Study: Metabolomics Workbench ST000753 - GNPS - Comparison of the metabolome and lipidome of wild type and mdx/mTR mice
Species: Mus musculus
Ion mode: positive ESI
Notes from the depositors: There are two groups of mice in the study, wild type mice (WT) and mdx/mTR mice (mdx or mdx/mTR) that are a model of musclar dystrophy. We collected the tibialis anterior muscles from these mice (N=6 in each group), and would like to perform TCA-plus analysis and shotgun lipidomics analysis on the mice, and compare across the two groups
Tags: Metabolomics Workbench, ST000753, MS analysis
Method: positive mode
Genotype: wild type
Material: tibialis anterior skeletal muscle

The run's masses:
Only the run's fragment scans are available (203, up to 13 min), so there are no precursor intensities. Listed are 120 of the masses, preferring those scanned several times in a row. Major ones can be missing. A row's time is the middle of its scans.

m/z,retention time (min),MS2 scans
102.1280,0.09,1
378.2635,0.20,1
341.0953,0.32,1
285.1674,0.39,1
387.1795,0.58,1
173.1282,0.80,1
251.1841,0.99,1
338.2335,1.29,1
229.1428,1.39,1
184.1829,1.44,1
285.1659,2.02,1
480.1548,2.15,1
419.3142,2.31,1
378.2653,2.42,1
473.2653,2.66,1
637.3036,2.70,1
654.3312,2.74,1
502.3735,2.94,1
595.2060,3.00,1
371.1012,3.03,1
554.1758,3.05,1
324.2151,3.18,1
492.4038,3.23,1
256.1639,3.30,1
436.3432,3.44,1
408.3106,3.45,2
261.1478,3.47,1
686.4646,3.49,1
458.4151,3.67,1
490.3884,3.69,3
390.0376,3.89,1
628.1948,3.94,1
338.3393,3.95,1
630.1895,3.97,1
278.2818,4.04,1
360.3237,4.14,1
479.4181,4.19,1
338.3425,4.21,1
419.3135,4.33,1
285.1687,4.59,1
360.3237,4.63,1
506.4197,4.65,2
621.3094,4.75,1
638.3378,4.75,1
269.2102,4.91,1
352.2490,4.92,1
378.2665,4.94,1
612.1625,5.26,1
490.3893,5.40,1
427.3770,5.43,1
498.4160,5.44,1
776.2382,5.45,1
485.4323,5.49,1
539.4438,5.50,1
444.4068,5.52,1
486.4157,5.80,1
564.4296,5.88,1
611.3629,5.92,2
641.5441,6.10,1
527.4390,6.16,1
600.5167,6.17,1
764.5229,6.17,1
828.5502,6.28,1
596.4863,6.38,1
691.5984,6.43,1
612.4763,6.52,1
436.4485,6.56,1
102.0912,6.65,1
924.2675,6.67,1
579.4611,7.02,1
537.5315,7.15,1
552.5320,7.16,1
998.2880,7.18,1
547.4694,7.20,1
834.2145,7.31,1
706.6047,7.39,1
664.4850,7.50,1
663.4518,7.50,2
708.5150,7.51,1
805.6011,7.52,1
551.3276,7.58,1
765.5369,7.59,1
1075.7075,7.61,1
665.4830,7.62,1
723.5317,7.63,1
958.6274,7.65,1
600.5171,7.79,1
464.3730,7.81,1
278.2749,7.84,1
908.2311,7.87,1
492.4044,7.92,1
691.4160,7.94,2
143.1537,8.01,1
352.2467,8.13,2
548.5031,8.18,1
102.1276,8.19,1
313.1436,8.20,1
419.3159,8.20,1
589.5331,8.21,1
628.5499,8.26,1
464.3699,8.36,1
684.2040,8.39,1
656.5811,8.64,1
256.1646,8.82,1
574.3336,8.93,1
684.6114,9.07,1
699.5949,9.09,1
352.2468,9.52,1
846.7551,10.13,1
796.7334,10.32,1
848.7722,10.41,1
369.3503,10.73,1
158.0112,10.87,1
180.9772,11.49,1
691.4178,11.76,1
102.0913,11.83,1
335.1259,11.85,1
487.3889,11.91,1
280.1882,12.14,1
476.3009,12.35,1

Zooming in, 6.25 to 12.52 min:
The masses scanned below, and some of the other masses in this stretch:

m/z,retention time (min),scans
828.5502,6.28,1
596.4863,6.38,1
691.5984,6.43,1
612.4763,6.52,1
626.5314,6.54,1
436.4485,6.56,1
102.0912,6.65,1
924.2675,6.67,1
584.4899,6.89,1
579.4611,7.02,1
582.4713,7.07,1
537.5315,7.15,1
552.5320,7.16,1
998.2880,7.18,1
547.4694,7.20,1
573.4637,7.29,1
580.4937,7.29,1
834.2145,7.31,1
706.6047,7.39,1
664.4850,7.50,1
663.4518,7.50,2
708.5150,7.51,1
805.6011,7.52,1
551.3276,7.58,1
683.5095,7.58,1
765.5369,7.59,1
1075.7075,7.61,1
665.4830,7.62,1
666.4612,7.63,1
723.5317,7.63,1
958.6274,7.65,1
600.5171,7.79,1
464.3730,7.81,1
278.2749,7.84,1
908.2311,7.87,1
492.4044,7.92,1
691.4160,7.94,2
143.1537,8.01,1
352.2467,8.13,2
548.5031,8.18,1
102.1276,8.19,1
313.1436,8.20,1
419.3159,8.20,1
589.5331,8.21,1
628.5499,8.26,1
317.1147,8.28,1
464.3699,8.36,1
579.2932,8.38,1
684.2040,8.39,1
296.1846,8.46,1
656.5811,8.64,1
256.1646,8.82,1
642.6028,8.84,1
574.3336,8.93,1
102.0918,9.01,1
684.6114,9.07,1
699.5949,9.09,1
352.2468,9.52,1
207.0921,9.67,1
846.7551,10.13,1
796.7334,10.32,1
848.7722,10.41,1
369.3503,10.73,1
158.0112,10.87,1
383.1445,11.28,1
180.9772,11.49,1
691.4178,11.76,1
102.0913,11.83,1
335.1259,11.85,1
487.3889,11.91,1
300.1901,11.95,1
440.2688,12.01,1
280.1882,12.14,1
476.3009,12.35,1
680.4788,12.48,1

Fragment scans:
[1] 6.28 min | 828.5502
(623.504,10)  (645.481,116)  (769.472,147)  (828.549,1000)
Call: Ion C46H80NNaO8P+, likely [M+Na]+ of C46H80NO8P; structure open. (p = 0.92). Class: Glycerophospholipids.
Peak assignments:
  828.549 precursor
  769.472 C43H71NaO8P+ loss of C3H9N

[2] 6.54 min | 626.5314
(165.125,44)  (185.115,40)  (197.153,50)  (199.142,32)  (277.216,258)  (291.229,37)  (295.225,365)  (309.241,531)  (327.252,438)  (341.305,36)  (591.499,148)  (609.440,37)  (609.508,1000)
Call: Precursor loses NH3 to 609.508, H2O + NH3 to 591.499. Formula candidates: C37H72NO6+, score 0.64. If right, neutral C37H68O6, [M+NH4]+. If C37H72NO6+: fragments: 609.508 C37H69O6+, 591.499 C37H67O5+, 327.252 C19H35O4+, 309.241 C19H33O3+, 295.225 C18H31O3+, 277.216 C18H29O2+, 197.153 C12H21O2+, 185.115 C10H17O3+. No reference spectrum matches.

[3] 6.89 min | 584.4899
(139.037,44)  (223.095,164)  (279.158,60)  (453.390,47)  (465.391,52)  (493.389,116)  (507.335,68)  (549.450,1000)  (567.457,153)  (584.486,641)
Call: Precursor loses H2O + NH3 to 549.450. Formula candidates: C34H66NO6+, score 0.42. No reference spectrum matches.

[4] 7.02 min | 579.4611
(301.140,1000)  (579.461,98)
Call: Formula candidates: C35H63O6+, score 0.59. If right, neutral C35H62O6, [M+H]+. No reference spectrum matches.

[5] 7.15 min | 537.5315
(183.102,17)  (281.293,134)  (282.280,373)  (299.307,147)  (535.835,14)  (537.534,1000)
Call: Likely N-[2-(hexadecanoylamino)ethyl]hexadecanamide, CCCCCCCCCCCCCCCC(=O)NCCNC(=O)CCCCCCCCCCCCCCC or a close isomer (C34H68N2O2, [M+H]+). (p = 0.72). Class: Fatty Acyls.
Peak assignments:
  537.534 precursor
  299.307 C18H39N2O+
  282.280 C18H36NO+
  281.293 C18H37N2+

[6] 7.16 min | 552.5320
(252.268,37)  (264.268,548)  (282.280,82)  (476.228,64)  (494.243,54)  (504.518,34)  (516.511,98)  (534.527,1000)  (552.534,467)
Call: The fragments point to ceramide: Cer 18:1;O2/17:0, C35H69NO3, [M+H]+. Double-bond positions are not determined.
Peak assignments:
  552.534 precursor
  534.527 C35H68NO2+ loss of H2O
  516.511 C35H66NO+ loss of 2 H2O
  282.280 C18H36NO+
  264.268 C18H34N+

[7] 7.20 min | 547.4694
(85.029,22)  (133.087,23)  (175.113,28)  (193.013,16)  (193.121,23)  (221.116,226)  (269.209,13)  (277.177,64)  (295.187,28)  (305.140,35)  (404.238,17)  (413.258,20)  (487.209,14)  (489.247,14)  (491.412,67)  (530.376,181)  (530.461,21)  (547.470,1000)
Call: Ion formula probably C35H63O4+. (p = 0.51).
Peak assignments:
  547.470 precursor
  491.412 C31H55O4+ loss of C4H8
  295.187 C17H27O4+
  277.177 C17H25O3+
  269.209 C16H29O3+
  221.116 C13H17O3+
  193.121 C12H17O2+
  175.113 C12H15O+
  85.029 C4H5O2+

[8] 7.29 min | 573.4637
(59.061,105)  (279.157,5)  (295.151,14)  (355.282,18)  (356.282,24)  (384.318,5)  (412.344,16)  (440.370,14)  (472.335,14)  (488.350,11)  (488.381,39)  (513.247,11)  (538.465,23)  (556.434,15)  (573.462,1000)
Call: Ion formula probably C35H66KO3+. Another ion of the same compound would help confirm this.

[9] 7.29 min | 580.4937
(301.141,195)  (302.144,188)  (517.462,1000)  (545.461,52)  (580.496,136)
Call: Ion formula probably C35H66NO5+. (p = 0.58).
Peak assignments:
  580.496 precursor
  545.461 C35H61O4+ loss of H2O + NH3
  517.462 C34H61O3+ loss of CH5NO2

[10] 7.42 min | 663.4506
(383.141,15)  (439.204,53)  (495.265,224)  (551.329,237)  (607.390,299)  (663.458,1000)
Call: [M+H]+, C42H63O4P, c1(C(C)(C)C)cc(C(C)(C)C)ccc1OP(=O)(Oc1ccc(C(C)(C)C)cc1C(C)(C)C)Oc1ccc(C(C)(C)C)cc1C(C)(C)C, Tris(2,4-di-tert-butylphenyl)phosphate [level 2]. Class: Organic acids and derivatives > Organic phosphoric acids and derivatives.
Peak assignments:
  663.458 precursor
  607.390 C38H56O4P+ loss of C4H8
  551.329 C34H48O4P+
  495.265 C30H40O4P+
  439.204 C26H32O4P+
  383.141 C22H24O4P+

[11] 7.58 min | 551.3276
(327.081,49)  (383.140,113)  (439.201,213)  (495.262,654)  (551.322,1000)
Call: Ion C34H48O4P+, likely [M+H]+ of C34H47O4P; structure open. (p = 0.75).
Peak assignments:
  551.322 precursor
  495.262 C30H40O4P+ loss of C4H8
  439.201 C26H32O4P+
  383.140 C22H24O4P+
  327.081 C18H16O4P+
Ranked candidates for C34H47O4P [M+H]+:
  bis(2,4-ditert-butylphenyl) phenyl phosphate, CC(C)(C)c1ccc(OP(=O)(Oc2ccccc2)Oc2ccc(C(C)(C)C)cc2C(C)(C)C)c(C(C)(C)C)c1 0.28
  CC(C)(C)c1ccc(OP(=O)(Oc2ccc(C(C)(C)C)cc2)Oc2ccc(C(C)(C)C)cc2C(C)(C)C)cc1 (in silico) 0.03
  something else 0.69

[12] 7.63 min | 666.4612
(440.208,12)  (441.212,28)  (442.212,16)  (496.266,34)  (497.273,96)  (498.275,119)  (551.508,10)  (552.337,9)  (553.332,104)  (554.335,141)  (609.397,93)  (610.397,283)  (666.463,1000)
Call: Precursor loses C4H8 to 610.397. Formula candidates: C34H68NO9S+, score 0.12. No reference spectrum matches.

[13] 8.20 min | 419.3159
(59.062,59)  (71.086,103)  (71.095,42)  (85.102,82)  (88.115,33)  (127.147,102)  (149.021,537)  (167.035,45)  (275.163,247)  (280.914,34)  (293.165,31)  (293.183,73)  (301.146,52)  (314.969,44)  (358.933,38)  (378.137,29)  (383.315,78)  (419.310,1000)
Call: By mass alone: 127.147 C9H19+, 85.102 C6H13+, 71.086 C5H11+. No formula scored well. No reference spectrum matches.

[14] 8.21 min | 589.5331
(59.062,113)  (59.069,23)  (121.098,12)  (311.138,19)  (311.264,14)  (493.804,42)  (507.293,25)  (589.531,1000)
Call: Ion formula probably C37H69N2O3+. Another ion of the same compound would help confirm this.

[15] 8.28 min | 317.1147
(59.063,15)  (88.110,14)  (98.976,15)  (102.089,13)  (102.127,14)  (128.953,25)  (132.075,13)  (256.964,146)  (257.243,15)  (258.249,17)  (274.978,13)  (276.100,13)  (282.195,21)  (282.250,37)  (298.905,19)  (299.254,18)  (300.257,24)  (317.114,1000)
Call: By mass alone: 102.127 C6H16N+, 88.110 C5H14N+. No formula scored well. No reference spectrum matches.

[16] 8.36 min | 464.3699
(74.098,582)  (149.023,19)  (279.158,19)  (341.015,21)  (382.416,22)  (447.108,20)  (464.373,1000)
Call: Ion formula probably C28H50NO4+. (p = 0.76). Class: Steroids and steroid derivatives.
Peak assignments:
  464.373 precursor
  74.098 C4H12N+

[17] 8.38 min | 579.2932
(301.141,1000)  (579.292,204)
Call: Ion formula probably C32H44NaO8+. A better scan would help confirm this. (p = 0.88)

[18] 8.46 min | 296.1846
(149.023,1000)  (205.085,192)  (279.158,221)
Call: Likely Dibutyl phthalate, CCCCOC(=O)c1ccccc1C(=O)OCCCC or a close isomer (C16H22O4, [M+NH4]+). (p = 0.90). Class: Benzene and substituted derivatives.
Peak assignments:
  279.158 C16H23O4+ loss of NH3
  149.023 C8H5O3+
Ranked candidates for C16H22O4 [M+NH4]+:
  Dibutyl phthalate, CCCCOC(=O)c1ccccc1C(=O)OCCCC 0.45
  Diisobutyl phthalate, CC(C)COC(=O)c1ccccc1C(=O)OCC(C)C 0.03
  something else 0.52

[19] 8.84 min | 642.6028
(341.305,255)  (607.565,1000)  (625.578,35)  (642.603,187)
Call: Ion formula probably C39H80NO5+.
Peak assignments:
  642.603 precursor
  607.565 C39H75O4+ loss of H2O + NH3
  341.305 C21H41O3+

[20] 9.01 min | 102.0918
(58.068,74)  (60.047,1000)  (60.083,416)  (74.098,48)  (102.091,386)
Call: Ion formula probably C5H12NO+.

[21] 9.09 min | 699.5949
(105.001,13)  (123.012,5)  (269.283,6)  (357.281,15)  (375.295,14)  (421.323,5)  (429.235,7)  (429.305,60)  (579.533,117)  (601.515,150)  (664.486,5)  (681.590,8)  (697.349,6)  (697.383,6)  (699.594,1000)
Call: Reads as inorganic or metal-containing ion. (p = 0.80)

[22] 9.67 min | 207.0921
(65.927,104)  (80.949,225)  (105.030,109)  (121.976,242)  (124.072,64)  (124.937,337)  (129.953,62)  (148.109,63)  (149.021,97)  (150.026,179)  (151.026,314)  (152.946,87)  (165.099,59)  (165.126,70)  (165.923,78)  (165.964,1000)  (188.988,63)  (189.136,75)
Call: Probably not a sample metabolite as such: calcium adduct ion, CaC8H18NONa+. (p = 0.67)

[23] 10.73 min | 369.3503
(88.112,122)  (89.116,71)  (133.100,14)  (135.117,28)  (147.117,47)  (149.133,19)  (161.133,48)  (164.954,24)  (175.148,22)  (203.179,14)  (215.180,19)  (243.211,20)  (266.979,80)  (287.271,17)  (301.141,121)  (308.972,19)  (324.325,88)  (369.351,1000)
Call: Composition C27H45+; not identified further.

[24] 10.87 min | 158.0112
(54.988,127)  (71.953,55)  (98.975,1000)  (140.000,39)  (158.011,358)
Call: Reads as inorganic or metal-containing ion. (p = 0.80)

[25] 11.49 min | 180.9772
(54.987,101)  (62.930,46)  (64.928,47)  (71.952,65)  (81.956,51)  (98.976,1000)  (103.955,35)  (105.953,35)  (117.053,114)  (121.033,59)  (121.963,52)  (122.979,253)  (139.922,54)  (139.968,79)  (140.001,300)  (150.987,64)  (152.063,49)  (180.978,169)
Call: Reads as inorganic or metal-containing ion. (p = 0.80)

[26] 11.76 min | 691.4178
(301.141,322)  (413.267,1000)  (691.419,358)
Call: Composition C40H60NaO8+; not identified further. A better scan would help confirm this. (p = 0.91)

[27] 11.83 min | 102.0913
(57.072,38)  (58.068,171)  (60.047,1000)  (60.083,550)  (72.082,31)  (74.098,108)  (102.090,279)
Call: Ion formula probably C5H12NO+.

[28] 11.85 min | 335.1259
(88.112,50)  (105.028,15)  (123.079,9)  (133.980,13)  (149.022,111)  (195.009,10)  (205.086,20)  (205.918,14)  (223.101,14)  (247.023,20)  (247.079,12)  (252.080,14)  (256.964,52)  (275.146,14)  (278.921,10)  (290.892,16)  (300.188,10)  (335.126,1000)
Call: Ion formula probably C19H20NaO4+. Another ion of the same compound would help confirm this.

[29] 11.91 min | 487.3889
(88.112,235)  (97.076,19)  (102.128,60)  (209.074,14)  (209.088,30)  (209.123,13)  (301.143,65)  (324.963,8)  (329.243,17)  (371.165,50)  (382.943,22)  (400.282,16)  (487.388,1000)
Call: By mass alone: 102.128 C6H16N+, 88.112 C5H14N+. No formula scored well. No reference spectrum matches.

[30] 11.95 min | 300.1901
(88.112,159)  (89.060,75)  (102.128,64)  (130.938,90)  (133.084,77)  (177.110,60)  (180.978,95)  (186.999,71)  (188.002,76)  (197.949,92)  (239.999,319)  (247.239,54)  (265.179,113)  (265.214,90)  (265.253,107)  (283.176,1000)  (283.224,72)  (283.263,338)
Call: By mass alone: 102.128 C6H16N+, 89.060 C4H9O2+, 88.112 C5H14N+. No formula scored well. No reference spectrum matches.

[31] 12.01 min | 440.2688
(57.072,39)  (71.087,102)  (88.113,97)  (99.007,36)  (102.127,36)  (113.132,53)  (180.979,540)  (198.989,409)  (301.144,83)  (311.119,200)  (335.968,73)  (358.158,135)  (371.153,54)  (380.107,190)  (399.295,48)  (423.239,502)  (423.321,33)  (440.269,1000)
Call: [M+NH4]+ of C20H38O7S, probably Docusate, CCCCC(CC)COC(=O)CC(C(=O)OCC(CC)CCCC)S(=O)(=O)O. (p = 0.74). Class: Fatty Acyls.
Peak assignments:
  440.269 precursor
  423.239 C20H39O7S+ loss of NH3
  311.119 C12H23O7S+
  180.979 C4H5O6S+
  113.132 C8H17+ from *CC(CC)CCCC
  99.007 C4H3O3+
Ranked candidates for C20H38O7S [M+NH4]+:
  Docusate, CCCCC(CC)COC(=O)CC(C(=O)OCC(CC)CCCC)S(=O)(=O)O 0.74
  1,4-dioctoxy-1,4-dioxobutane-2-sulfonic acid, CCCCCCCCOC(=O)CC(C(=O)OCCCCCCCC)S(=O)(=O)O 0.04
  something else 0.22

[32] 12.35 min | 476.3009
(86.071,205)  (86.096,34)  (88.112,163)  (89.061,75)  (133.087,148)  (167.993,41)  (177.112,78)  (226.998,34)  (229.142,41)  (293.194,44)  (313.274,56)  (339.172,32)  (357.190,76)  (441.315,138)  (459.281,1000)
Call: By mass alone: 89.061 C4H9O2+, 88.112 C5H14N+. No formula scored well. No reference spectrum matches.

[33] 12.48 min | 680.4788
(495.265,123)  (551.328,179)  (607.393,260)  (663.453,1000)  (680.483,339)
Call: [M+NH4]+ of C42H63O4P, probably Tris(2,4-di-tert-butylphenyl)phosphate, CC(C)(C)c1ccc(OP(=O)(Oc2ccc(C(C)(C)C)cc2C(C)(C)C)Oc2ccc(C(C)(C)C)cc2C(C)(C)C)c(C(C)(C)C)c1. (p = 0.73). Class: Organic phosphoric acids and derivatives.
Peak assignments:
  680.483 precursor
  663.453 C42H64O4P+ loss of NH3
  607.393 C38H56O4P+ loss of C4H11N
  551.328 C34H48O4P+
  495.265 C30H40O4P+
Ranked candidates for C42H63O4P [M+NH4]+:
  Tris(2,4-di-tert-butylphenyl)phosphate, CC(C)(C)c1ccc(OP(=O)(Oc2ccc(C(C)(C)C)cc2C(C)(C)C)Oc2ccc(C(C)(C)C)cc2C(C)(C)C)c(C(C)(C)C)c1 0.73
  tris(3,5-ditert-butylphenyl) phosphate, CC(C)(C)c1cc(OP(=O)(Oc2cc(C(C)(C)C)cc(C(C)(C)C)c2)Oc2cc(C(C)(C)C)cc(C(C)(C)C)c2)cc(C(C)(C)C)c1 0.04
  something else 0.23

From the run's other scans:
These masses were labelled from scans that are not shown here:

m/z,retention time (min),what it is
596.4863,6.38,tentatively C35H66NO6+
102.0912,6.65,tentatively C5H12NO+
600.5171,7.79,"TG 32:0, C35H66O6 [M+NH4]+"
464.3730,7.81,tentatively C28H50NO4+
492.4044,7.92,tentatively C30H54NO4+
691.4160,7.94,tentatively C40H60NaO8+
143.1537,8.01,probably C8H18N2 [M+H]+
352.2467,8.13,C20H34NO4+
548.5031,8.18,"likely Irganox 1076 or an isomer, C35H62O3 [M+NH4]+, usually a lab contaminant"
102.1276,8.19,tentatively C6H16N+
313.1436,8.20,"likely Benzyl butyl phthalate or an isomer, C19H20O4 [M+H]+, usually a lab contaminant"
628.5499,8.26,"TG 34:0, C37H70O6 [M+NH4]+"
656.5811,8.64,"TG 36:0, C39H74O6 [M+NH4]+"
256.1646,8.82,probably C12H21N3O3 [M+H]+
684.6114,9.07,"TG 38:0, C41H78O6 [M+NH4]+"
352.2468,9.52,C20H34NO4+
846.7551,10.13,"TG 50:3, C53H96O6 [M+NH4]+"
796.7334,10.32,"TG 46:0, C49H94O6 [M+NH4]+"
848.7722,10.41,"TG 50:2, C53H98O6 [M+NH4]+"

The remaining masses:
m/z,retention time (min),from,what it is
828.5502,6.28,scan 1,probably C46H80NO8P [M+Na]+
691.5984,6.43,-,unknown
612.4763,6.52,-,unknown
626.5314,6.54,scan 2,unknown
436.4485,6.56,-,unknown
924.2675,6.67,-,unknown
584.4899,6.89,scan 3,unknown
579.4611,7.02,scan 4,unknown
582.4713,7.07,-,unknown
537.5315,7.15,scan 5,"likely N-[2-(hexadecanoylamino)ethyl]hexadecanamide or an isomer, C34H68N2O2 [M+H]+, usually a lab contaminant"
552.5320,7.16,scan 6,"Cer 18:1;O2/17:0, C35H69NO3 [M+H]+"
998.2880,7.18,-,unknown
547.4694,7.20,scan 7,tentatively C35H63O4+
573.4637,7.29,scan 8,tentatively C35H66KO3+
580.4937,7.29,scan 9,tentatively C35H66NO5+
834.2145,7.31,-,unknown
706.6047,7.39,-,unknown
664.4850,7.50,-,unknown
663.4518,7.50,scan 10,"putatively Tris(2,4-di-tert-butylphenyl)phosphate, C42H63O4P [M+H]+, usually a lab contaminant"
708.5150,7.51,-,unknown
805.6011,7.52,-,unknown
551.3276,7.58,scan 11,probably C34H47O4P [M+H]+
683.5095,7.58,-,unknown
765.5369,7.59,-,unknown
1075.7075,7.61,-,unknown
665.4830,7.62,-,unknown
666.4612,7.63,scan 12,unknown
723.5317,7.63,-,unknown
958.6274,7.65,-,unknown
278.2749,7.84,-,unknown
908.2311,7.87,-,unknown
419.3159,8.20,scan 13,unknown
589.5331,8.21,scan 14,tentatively C37H69N2O3+
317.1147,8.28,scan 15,unknown
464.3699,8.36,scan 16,tentatively C28H50NO4+
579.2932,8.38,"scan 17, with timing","probably [2M+Na]+ of the molecule that gives 296.1846 (likely Dibutyl phthalate or an isomer), usually a lab contaminant"
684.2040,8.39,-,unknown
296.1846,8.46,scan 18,"likely Dibutyl phthalate or an isomer, C16H22O4 [M+NH4]+, usually a lab contaminant"
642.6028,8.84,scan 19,tentatively C39H80NO5+
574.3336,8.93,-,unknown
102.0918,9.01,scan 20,tentatively C5H12NO+
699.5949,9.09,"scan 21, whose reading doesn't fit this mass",unknown
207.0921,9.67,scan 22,probably a calcium adduct ion
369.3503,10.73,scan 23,probably C27H45+
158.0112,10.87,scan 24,probably an inorganic or metal-containing ion
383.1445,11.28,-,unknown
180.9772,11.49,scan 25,probably an inorganic or metal-containing ion
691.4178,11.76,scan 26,probably C40H60NaO8+
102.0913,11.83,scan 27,tentatively C5H12NO+
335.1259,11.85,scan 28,tentatively C19H20NaO4+
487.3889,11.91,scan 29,unknown
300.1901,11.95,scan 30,unknown
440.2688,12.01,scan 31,"likely Docusate, C20H38O7S [M+NH4]+, usually a lab contaminant"
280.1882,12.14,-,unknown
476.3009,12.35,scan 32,unknown
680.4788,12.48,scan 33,"likely Tris(2,4-di-tert-butylphenyl)phosphate, C42H63O4P [M+NH4]+, usually a lab contaminant"

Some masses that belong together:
- At 8.46 min, 2 masses probably come from one molecule, likely Dibutyl phthalate or an isomer (C16H22O4), usually a lab contaminant: 296.1846 [M+NH4]+ and 579.2932 [2M+Na]+.